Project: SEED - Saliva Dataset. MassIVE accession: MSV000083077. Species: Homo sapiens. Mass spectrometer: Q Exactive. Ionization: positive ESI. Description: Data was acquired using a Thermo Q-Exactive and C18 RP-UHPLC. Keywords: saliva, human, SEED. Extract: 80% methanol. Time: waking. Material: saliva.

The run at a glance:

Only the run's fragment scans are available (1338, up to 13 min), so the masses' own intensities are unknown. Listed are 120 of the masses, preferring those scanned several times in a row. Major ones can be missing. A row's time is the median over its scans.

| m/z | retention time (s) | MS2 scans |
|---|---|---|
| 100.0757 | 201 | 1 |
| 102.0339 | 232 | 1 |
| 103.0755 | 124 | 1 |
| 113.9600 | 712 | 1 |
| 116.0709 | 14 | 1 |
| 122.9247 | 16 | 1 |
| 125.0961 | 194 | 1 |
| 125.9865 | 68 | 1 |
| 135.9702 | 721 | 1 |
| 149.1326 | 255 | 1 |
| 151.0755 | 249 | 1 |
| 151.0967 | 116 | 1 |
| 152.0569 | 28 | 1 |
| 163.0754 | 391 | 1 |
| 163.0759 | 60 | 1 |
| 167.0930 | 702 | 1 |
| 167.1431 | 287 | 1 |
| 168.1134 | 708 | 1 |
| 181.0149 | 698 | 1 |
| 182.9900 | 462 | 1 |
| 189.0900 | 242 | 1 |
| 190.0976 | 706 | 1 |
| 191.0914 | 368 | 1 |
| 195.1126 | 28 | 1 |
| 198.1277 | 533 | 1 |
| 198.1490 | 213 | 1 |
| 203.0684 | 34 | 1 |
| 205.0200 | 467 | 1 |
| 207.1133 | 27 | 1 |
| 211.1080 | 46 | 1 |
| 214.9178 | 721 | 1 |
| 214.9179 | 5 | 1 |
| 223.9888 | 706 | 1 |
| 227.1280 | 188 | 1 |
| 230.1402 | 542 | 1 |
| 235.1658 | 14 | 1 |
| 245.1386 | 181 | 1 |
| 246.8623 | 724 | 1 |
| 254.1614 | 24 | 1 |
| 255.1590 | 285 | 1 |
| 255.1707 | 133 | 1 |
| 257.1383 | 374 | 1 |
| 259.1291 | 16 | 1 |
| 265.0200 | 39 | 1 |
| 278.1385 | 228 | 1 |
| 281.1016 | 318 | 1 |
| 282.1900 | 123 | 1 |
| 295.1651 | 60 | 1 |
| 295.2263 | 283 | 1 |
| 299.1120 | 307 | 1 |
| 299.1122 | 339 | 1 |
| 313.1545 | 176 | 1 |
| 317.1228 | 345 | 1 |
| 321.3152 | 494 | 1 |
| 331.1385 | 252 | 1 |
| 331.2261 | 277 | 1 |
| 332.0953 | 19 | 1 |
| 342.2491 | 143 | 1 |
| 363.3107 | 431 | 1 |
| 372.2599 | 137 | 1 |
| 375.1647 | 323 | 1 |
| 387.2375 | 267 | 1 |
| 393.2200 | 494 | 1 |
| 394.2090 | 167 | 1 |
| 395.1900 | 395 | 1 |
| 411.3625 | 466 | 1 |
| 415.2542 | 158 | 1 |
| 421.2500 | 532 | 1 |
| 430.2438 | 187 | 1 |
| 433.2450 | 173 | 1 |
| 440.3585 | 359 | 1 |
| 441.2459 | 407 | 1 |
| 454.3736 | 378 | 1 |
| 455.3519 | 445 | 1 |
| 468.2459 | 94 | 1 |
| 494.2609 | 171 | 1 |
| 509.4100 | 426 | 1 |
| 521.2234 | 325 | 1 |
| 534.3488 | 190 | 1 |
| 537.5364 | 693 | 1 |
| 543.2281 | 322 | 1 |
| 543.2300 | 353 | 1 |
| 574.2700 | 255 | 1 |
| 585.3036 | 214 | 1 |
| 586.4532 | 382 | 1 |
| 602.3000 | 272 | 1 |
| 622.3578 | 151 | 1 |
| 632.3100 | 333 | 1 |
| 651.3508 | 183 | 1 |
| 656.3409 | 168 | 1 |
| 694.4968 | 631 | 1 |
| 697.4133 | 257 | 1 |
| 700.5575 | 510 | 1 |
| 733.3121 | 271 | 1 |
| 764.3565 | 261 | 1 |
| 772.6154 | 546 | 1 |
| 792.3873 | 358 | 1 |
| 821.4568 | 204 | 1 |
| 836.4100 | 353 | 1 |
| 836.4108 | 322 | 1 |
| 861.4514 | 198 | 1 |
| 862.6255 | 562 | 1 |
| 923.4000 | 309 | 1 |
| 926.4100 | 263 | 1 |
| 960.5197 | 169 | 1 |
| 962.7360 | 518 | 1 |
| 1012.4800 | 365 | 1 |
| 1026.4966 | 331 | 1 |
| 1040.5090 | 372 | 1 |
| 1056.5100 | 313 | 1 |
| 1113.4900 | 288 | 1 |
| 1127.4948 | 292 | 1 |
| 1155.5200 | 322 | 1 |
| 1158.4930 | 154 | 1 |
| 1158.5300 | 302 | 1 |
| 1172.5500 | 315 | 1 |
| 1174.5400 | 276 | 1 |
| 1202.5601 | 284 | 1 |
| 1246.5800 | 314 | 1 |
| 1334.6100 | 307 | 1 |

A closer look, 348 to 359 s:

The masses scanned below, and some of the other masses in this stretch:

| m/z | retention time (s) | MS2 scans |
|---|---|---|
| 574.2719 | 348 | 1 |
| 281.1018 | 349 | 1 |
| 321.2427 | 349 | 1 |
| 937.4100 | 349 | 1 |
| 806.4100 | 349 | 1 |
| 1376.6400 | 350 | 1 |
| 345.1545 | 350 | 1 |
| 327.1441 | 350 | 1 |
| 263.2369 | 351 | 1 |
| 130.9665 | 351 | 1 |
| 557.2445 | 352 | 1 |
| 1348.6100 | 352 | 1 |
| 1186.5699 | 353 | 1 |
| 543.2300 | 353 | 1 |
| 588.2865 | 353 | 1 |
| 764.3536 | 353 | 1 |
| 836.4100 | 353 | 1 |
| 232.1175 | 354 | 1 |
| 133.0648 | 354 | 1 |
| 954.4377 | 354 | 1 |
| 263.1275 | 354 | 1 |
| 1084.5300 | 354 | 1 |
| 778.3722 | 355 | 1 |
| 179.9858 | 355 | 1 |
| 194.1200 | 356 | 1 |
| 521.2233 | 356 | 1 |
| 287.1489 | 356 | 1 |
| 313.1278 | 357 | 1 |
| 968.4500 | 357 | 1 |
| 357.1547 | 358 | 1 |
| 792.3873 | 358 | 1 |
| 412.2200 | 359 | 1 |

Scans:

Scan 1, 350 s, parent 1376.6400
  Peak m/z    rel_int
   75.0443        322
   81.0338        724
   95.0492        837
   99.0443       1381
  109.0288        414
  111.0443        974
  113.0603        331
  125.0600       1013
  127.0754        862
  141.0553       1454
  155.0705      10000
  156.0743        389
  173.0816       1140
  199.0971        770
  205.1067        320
By mass alone: 155.0705 C8H11O3+, 141.0553 C7H9O3+, 127.0754 C7H11O2+, 125.0600 C7H9O2+, 111.0443 C6H7O2+, 99.0443 C5H7O2+, 95.0492 C6H7O+, 81.0338 C5H5O+. No formula scored well. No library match.

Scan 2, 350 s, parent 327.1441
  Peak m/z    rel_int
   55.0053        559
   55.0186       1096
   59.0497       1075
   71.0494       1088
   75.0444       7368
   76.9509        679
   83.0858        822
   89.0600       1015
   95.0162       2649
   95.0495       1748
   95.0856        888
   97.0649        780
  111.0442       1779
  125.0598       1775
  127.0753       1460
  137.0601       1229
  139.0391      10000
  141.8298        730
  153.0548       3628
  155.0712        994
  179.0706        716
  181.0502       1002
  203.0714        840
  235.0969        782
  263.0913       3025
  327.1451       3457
Composition C16H23O7+; not identified further. This ion alone may not settle the call.
Peak formulas, by exact mass: 55.0186 C3H3O+; 59.0497 C3H7O+; 71.0494 C4H7O+; 75.0444 C3H7O2+; 83.0858 C6H11+; 89.0600 C4H9O2+; 95.0495 C6H7O+; 95.0856 C7H11+; 97.0649 C6H9O+; 111.0442 C6H7O2+; 125.0598 C7H9O2+; 127.0753 C7H11O2+; 137.0601 C8H9O2+; 139.0391 C7H7O3+; 153.0548 C8H9O3+; 155.0712 C8H11O3+; 179.0706 C10H11O3+; 181.0502 C9H9O4+; 235.0969 C13H15O4+ (loss of C3H8O3); 263.0913 C14H15O5+; 327.1451 C16H23O7+ (precursor)

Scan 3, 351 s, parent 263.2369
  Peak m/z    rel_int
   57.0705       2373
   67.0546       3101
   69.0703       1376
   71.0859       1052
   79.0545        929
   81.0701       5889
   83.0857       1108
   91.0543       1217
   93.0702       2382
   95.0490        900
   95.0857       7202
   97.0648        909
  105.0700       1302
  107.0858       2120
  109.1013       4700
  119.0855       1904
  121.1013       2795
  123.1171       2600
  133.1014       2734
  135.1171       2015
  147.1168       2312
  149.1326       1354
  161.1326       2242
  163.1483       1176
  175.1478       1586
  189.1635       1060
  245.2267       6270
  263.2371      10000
Composition C18H31O+; not identified further. Likely class: Fatty Acyls.
Peak formulas, by exact mass: 57.0705 C4H9+; 67.0546 C5H7+; 69.0703 C5H9+; 71.0859 C5H11+; 79.0545 C6H7+; 81.0701 C6H9+; 83.0857 C6H11+; 91.0543 C7H7+; 93.0702 C7H9+; 95.0490 C6H7O+; 95.0857 C7H11+; 97.0648 C6H9O+; 105.0700 C8H9+; 107.0858 C8H11+; 109.1013 C8H13+; 119.0855 C9H11+; 121.1013 C9H13+; 123.1171 C9H15+; 133.1014 C10H13+; 135.1171 C10H15+; 147.1168 C11H15+; 149.1326 C11H17+; 161.1326 C12H17+; 163.1483 C12H19+; 175.1478 C13H19+ (loss of C5H12O); 189.1635 C14H21+ (loss of C4H10O); 245.2267 C18H29+ (loss of H2O); 263.2371 C18H31O+ (precursor)

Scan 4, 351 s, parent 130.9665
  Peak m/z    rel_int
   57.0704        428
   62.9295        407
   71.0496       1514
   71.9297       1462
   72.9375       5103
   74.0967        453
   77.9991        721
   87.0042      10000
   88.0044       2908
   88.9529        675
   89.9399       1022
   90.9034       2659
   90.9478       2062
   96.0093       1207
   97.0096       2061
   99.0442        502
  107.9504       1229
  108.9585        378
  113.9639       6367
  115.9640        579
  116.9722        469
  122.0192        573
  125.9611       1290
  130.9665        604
Likely iron adduct ion: FeC2H5NO2+.

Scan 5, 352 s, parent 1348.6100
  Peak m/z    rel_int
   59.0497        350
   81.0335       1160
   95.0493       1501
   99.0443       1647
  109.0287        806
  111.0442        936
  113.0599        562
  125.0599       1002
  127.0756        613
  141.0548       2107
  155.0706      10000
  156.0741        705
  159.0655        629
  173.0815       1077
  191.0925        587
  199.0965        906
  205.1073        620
By mass alone: 159.0655 C7H11O4+, 155.0706 C8H11O3+, 141.0548 C7H9O3+, 127.0756 C7H11O2+, 125.0599 C7H9O2+, 113.0599 C6H9O2+, 111.0442 C6H7O2+, 109.0287 C6H5O2+, 99.0443 C5H7O2+, 95.0493 C6H7O+, 81.0335 C5H5O+. No formula scored well. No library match.

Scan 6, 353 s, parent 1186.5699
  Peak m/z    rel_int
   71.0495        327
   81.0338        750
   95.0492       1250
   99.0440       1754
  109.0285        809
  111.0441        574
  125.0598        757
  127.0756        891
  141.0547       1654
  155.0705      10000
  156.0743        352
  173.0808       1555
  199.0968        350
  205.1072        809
Likely formula C25H44O15 ([2M+NH4]+, ion C50H92NO30+). This ion alone may not settle the call.
Peak formulas, by exact mass: 81.0338 C5H5O+; 95.0492 C6H7O+; 99.0440 C5H7O2+; 109.0285 C6H5O2+; 111.0441 C6H7O2+; 125.0598 C7H9O2+; 127.0756 C7H11O2+; 141.0547 C7H9O3+; 155.0705 C8H11O3+; 173.0808 C8H13O4+; 205.1072 C9H17O5+

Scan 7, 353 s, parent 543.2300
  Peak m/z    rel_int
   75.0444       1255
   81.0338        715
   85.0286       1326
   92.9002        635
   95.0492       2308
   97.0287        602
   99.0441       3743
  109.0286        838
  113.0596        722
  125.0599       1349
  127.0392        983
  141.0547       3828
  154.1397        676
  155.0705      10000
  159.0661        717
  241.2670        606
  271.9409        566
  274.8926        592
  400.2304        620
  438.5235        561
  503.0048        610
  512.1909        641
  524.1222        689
By mass alone: 155.0705 C8H11O3+, 141.0547 C7H9O3+, 127.0392 C6H7O3+, 125.0599 C7H9O2+, 109.0286 C6H5O2+, 99.0441 C5H7O2+, 97.0287 C5H5O2+, 95.0492 C6H7O+, 85.0286 C4H5O2+, 81.0338 C5H5O+, 75.0444 C3H7O2+. No formula scored well. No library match.

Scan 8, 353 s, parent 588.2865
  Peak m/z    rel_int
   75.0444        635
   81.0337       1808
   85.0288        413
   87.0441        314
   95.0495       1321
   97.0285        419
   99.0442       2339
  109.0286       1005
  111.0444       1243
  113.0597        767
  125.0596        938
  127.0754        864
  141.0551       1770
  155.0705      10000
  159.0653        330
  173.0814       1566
Tentative composition C24H46NO15+.
Peak formulas, by exact mass: 75.0444 C3H7O2+; 81.0337 C5H5O+; 85.0288 C4H5O2+; 95.0495 C6H7O+; 97.0285 C5H5O2+; 99.0442 C5H7O2+; 109.0286 C6H5O2+; 111.0444 C6H7O2+; 113.0597 C6H9O2+; 125.0596 C7H9O2+; 127.0754 C7H11O2+; 141.0551 C7H9O3+; 155.0705 C8H11O3+; 173.0814 C8H13O4+

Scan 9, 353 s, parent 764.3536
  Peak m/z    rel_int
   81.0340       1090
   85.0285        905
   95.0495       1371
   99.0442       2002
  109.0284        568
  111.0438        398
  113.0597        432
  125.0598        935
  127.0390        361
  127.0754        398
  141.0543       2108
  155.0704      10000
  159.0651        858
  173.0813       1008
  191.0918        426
Likely formula C31H54O20 ([M+NH4]+, ion C31H58NO20+).
Peak formulas, by exact mass: 81.0340 C5H5O+; 85.0285 C4H5O2+; 95.0495 C6H7O+; 99.0442 C5H7O2+; 109.0284 C6H5O2+; 113.0597 C6H9O2+; 125.0598 C7H9O2+; 141.0543 C7H9O3+; 155.0704 C8H11O3+; 159.0651 C7H11O4+; 173.0813 C8H13O4+; 191.0918 C8H15O5+

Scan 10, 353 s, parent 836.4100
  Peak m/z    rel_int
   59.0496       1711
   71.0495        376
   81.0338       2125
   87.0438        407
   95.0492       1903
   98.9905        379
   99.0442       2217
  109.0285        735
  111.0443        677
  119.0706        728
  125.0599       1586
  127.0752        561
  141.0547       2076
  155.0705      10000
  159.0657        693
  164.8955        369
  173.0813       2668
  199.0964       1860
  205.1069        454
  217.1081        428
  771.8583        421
By mass alone: 173.0813 C8H13O4+, 159.0657 C7H11O4+, 155.0705 C8H11O3+, 141.0547 C7H9O3+, 125.0599 C7H9O2+, 119.0706 C5H11O3+, 111.0443 C6H7O2+, 109.0285 C6H5O2+, 99.0442 C5H7O2+, 95.0492 C6H7O+, 81.0338 C5H5O+, 59.0496 C3H7O+. No formula scored well. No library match.

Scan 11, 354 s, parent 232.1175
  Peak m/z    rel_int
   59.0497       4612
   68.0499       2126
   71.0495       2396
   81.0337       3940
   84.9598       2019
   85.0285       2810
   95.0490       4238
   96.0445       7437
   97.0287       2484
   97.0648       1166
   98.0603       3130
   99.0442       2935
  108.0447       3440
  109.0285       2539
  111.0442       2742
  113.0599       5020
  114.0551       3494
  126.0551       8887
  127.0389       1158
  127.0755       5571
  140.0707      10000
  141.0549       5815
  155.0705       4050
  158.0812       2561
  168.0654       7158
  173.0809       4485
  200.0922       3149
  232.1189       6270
Tentative composition C10H18NO5+.
Peak formulas, by exact mass: 59.0497 C3H7O+; 68.0499 C4H6N+; 71.0495 C4H7O+; 81.0337 C5H5O+; 85.0285 C4H5O2+; 95.0490 C6H7O+; 96.0445 C5H6NO+; 97.0287 C5H5O2+; 97.0648 C6H9O+; 98.0603 C5H8NO+; 99.0442 C5H7O2+; 108.0447 C6H6NO+; 109.0285 C6H5O2+; 111.0442 C6H7O2+; 113.0599 C6H9O2+; 114.0551 C5H8NO2+; 126.0551 C6H8NO2+; 127.0389 C6H7O3+; 127.0755 C7H11O2+; 140.0707 C7H10NO2+ (loss of C3H8O3); 141.0549 C7H9O3+ (loss of C3H9NO2); 155.0705 C8H11O3+ (loss of C2H7NO2); 158.0812 C7H12NO3+ (loss of C3H6O2); 168.0654 C8H10NO3+; 173.0809 C8H13O4+ (loss of C2H5NO); 200.0922 C9H14NO4+ (loss of CH4O); 232.1189 C10H18NO5+ (precursor)

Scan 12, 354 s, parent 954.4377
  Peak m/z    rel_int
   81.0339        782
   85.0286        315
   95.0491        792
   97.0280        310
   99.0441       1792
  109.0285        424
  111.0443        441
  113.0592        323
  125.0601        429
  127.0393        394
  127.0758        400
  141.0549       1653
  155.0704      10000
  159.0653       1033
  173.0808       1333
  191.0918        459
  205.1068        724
By mass alone: 155.0704 C8H11O3+, 141.0549 C7H9O3+, 99.0441 C5H7O2+, 95.0491 C6H7O+, 81.0339 C5H5O+. No formula scored well. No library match.

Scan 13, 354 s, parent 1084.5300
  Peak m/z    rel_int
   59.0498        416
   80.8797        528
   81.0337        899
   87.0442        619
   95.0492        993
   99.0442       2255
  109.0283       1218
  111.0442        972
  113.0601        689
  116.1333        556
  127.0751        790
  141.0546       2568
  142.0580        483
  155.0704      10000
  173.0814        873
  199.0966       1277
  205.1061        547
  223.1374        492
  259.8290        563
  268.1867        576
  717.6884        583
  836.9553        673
By mass alone: 155.0704 C8H11O3+, 141.0546 C7H9O3+, 113.0601 C6H9O2+, 111.0442 C6H7O2+, 99.0442 C5H7O2+, 95.0492 C6H7O+, 87.0442 C4H7O2+, 81.0337 C5H5O+. No formula scored well. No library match.

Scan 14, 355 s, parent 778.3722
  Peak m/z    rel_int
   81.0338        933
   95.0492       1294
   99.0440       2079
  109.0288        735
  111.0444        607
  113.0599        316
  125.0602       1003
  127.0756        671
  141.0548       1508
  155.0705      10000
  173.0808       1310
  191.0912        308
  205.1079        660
Tentative composition C32H60NO20+.
Peak formulas, by exact mass: 81.0338 C5H5O+; 95.0492 C6H7O+; 99.0440 C5H7O2+; 109.0288 C6H5O2+; 111.0444 C6H7O2+; 125.0602 C7H9O2+; 127.0756 C7H11O2+; 141.0548 C7H9O3+; 155.0705 C8H11O3+; 173.0808 C8H13O4+; 205.1079 C9H17O5+

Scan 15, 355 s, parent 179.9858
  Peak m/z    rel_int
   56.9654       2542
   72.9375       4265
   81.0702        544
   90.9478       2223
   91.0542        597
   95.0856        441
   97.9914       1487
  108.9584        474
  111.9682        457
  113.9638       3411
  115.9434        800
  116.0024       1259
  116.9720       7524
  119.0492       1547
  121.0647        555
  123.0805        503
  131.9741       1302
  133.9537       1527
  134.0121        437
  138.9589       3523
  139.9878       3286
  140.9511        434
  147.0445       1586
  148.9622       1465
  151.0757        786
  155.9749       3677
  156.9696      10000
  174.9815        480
Likely inorganic or metal-containing ion.

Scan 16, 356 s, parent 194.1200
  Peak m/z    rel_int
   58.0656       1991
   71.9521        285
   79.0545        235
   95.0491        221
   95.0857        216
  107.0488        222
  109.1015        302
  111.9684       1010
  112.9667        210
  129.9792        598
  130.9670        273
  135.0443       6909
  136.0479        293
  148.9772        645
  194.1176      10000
Likely formula C11H15NO2 ([M+H]+, ion C11H16NO2+).
Possible structures for C11H15NO2 [M+H]+ (probability): 35% Butyl 4-aminobenzoate, CCCCOC(=O)c1ccc(N)cc1; 4% pentyl pyridine-4-carboxylate, CCCCCOC(=O)c1ccncc1; 61% not listed
Peak formulas, by exact mass: 58.0656 C3H8N+; 109.1015 C8H13+ (loss of C3H3NO2); 135.0443 C8H7O2+ (loss of C3H9N); 194.1176 C11H16NO2+ (precursor)

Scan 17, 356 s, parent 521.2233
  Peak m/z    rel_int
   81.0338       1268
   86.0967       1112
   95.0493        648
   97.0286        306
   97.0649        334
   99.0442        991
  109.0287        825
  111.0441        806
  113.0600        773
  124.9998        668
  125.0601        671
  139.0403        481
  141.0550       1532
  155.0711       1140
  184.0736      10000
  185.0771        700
By mass alone: 155.0711 C8H11O3+, 141.0550 C7H9O3+, 125.0601 C7H9O2+, 113.0600 C6H9O2+, 111.0441 C6H7O2+, 109.0287 C6H5O2+, 99.0442 C5H7O2+, 95.0493 C6H7O+, 86.0967 C5H12N+, 81.0338 C5H5O+. No formula scored well. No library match.

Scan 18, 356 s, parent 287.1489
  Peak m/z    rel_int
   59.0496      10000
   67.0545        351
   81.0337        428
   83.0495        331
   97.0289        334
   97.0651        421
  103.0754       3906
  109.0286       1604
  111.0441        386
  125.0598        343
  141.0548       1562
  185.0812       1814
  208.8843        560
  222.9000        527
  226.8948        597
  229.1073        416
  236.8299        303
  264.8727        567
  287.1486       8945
Ranked ion formulas (unconfirmed): C14H23O6+, score 0.81. The first would be C14H22O6 as [M+H]+. If C14H23O6+: assigned ions: 229.1073 C11H17O5+, 185.0812 C9H13O4+, 141.0548 C7H9O3+, 109.0286 C6H5O2+, 103.0754 C5H11O2+, 97.0651 C6H9O+, 81.0337 C5H5O+, 59.0496 C3H7O+. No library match.

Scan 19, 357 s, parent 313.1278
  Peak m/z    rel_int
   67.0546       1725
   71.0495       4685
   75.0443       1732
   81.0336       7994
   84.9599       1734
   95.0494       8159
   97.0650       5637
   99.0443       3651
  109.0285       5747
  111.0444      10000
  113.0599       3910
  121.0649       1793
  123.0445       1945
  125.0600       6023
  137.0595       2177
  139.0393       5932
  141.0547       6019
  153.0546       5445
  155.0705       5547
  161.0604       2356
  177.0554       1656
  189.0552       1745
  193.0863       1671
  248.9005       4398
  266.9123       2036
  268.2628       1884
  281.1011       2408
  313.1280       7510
Tentative composition C15H21O7+.
Peak formulas, by exact mass: 67.0546 C5H7+; 71.0495 C4H7O+; 75.0443 C3H7O2+; 81.0336 C5H5O+; 95.0494 C6H7O+; 97.0650 C6H9O+; 99.0443 C5H7O2+; 109.0285 C6H5O2+; 111.0444 C6H7O2+; 113.0599 C6H9O2+; 121.0649 C8H9O+; 123.0445 C7H7O2+; 125.0600 C7H9O2+; 137.0595 C8H9O2+; 139.0393 C7H7O3+; 141.0547 C7H9O3+; 153.0546 C8H9O3+; 155.0705 C8H11O3+; 161.0604 C10H9O2+; 177.0554 C10H9O3+; 193.0863 C11H13O3+; 313.1280 C15H21O7+ (precursor)

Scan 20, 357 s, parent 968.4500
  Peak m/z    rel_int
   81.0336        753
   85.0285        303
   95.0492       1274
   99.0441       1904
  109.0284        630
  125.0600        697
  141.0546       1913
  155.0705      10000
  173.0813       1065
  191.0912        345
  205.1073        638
By mass alone: 173.0813 C8H13O4+, 155.0705 C8H11O3+, 141.0546 C7H9O3+, 125.0600 C7H9O2+, 109.0284 C6H5O2+, 99.0441 C5H7O2+, 95.0492 C6H7O+, 81.0336 C5H5O+. No formula scored well. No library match.

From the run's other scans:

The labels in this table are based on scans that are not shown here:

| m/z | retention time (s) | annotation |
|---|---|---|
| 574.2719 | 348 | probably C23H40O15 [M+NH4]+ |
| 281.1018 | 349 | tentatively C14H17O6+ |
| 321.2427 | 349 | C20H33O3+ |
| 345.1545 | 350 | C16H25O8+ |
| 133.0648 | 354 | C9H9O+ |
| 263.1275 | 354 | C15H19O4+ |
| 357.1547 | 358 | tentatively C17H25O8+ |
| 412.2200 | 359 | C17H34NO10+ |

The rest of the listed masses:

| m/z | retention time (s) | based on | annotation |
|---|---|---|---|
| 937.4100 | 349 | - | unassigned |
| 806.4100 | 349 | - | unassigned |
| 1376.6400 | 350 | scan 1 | unassigned |
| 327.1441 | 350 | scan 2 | probably C16H23O7+ |
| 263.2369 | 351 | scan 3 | C18H31O+ |
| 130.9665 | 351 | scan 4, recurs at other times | probably an iron adduct ion (perhaps background, or a peak's tail) |
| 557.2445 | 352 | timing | probably [M+H]+ of the molecule that gives 574.2719 (C23H40O15) |
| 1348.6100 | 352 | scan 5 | unassigned |
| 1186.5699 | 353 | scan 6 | probably C25H44O15 [2M+NH4]+ |
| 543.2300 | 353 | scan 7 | unassigned |
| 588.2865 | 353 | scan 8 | tentatively C24H46NO15+ |
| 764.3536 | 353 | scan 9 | probably C31H54O20 [M+NH4]+ |
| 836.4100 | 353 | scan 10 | unassigned |
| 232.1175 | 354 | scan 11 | tentatively C10H18NO5+ |
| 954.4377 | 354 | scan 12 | unassigned |
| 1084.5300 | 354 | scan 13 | unassigned |
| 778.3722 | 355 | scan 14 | tentatively C32H60NO20+ |
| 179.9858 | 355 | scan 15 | probably an inorganic or metal-containing ion |
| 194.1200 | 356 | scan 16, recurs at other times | probably C11H15NO2 [M+H]+ (perhaps background, or a peak's tail) |
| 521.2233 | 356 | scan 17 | unassigned |
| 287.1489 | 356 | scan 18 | unassigned |
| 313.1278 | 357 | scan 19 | tentatively C15H21O7+ |
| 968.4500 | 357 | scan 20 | unassigned |
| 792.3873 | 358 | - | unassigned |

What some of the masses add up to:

- At 348 s, 2 masses probably come from one molecule, C23H40O15: 574.2719 [M+NH4]+ and 557.2445 [M+H]+.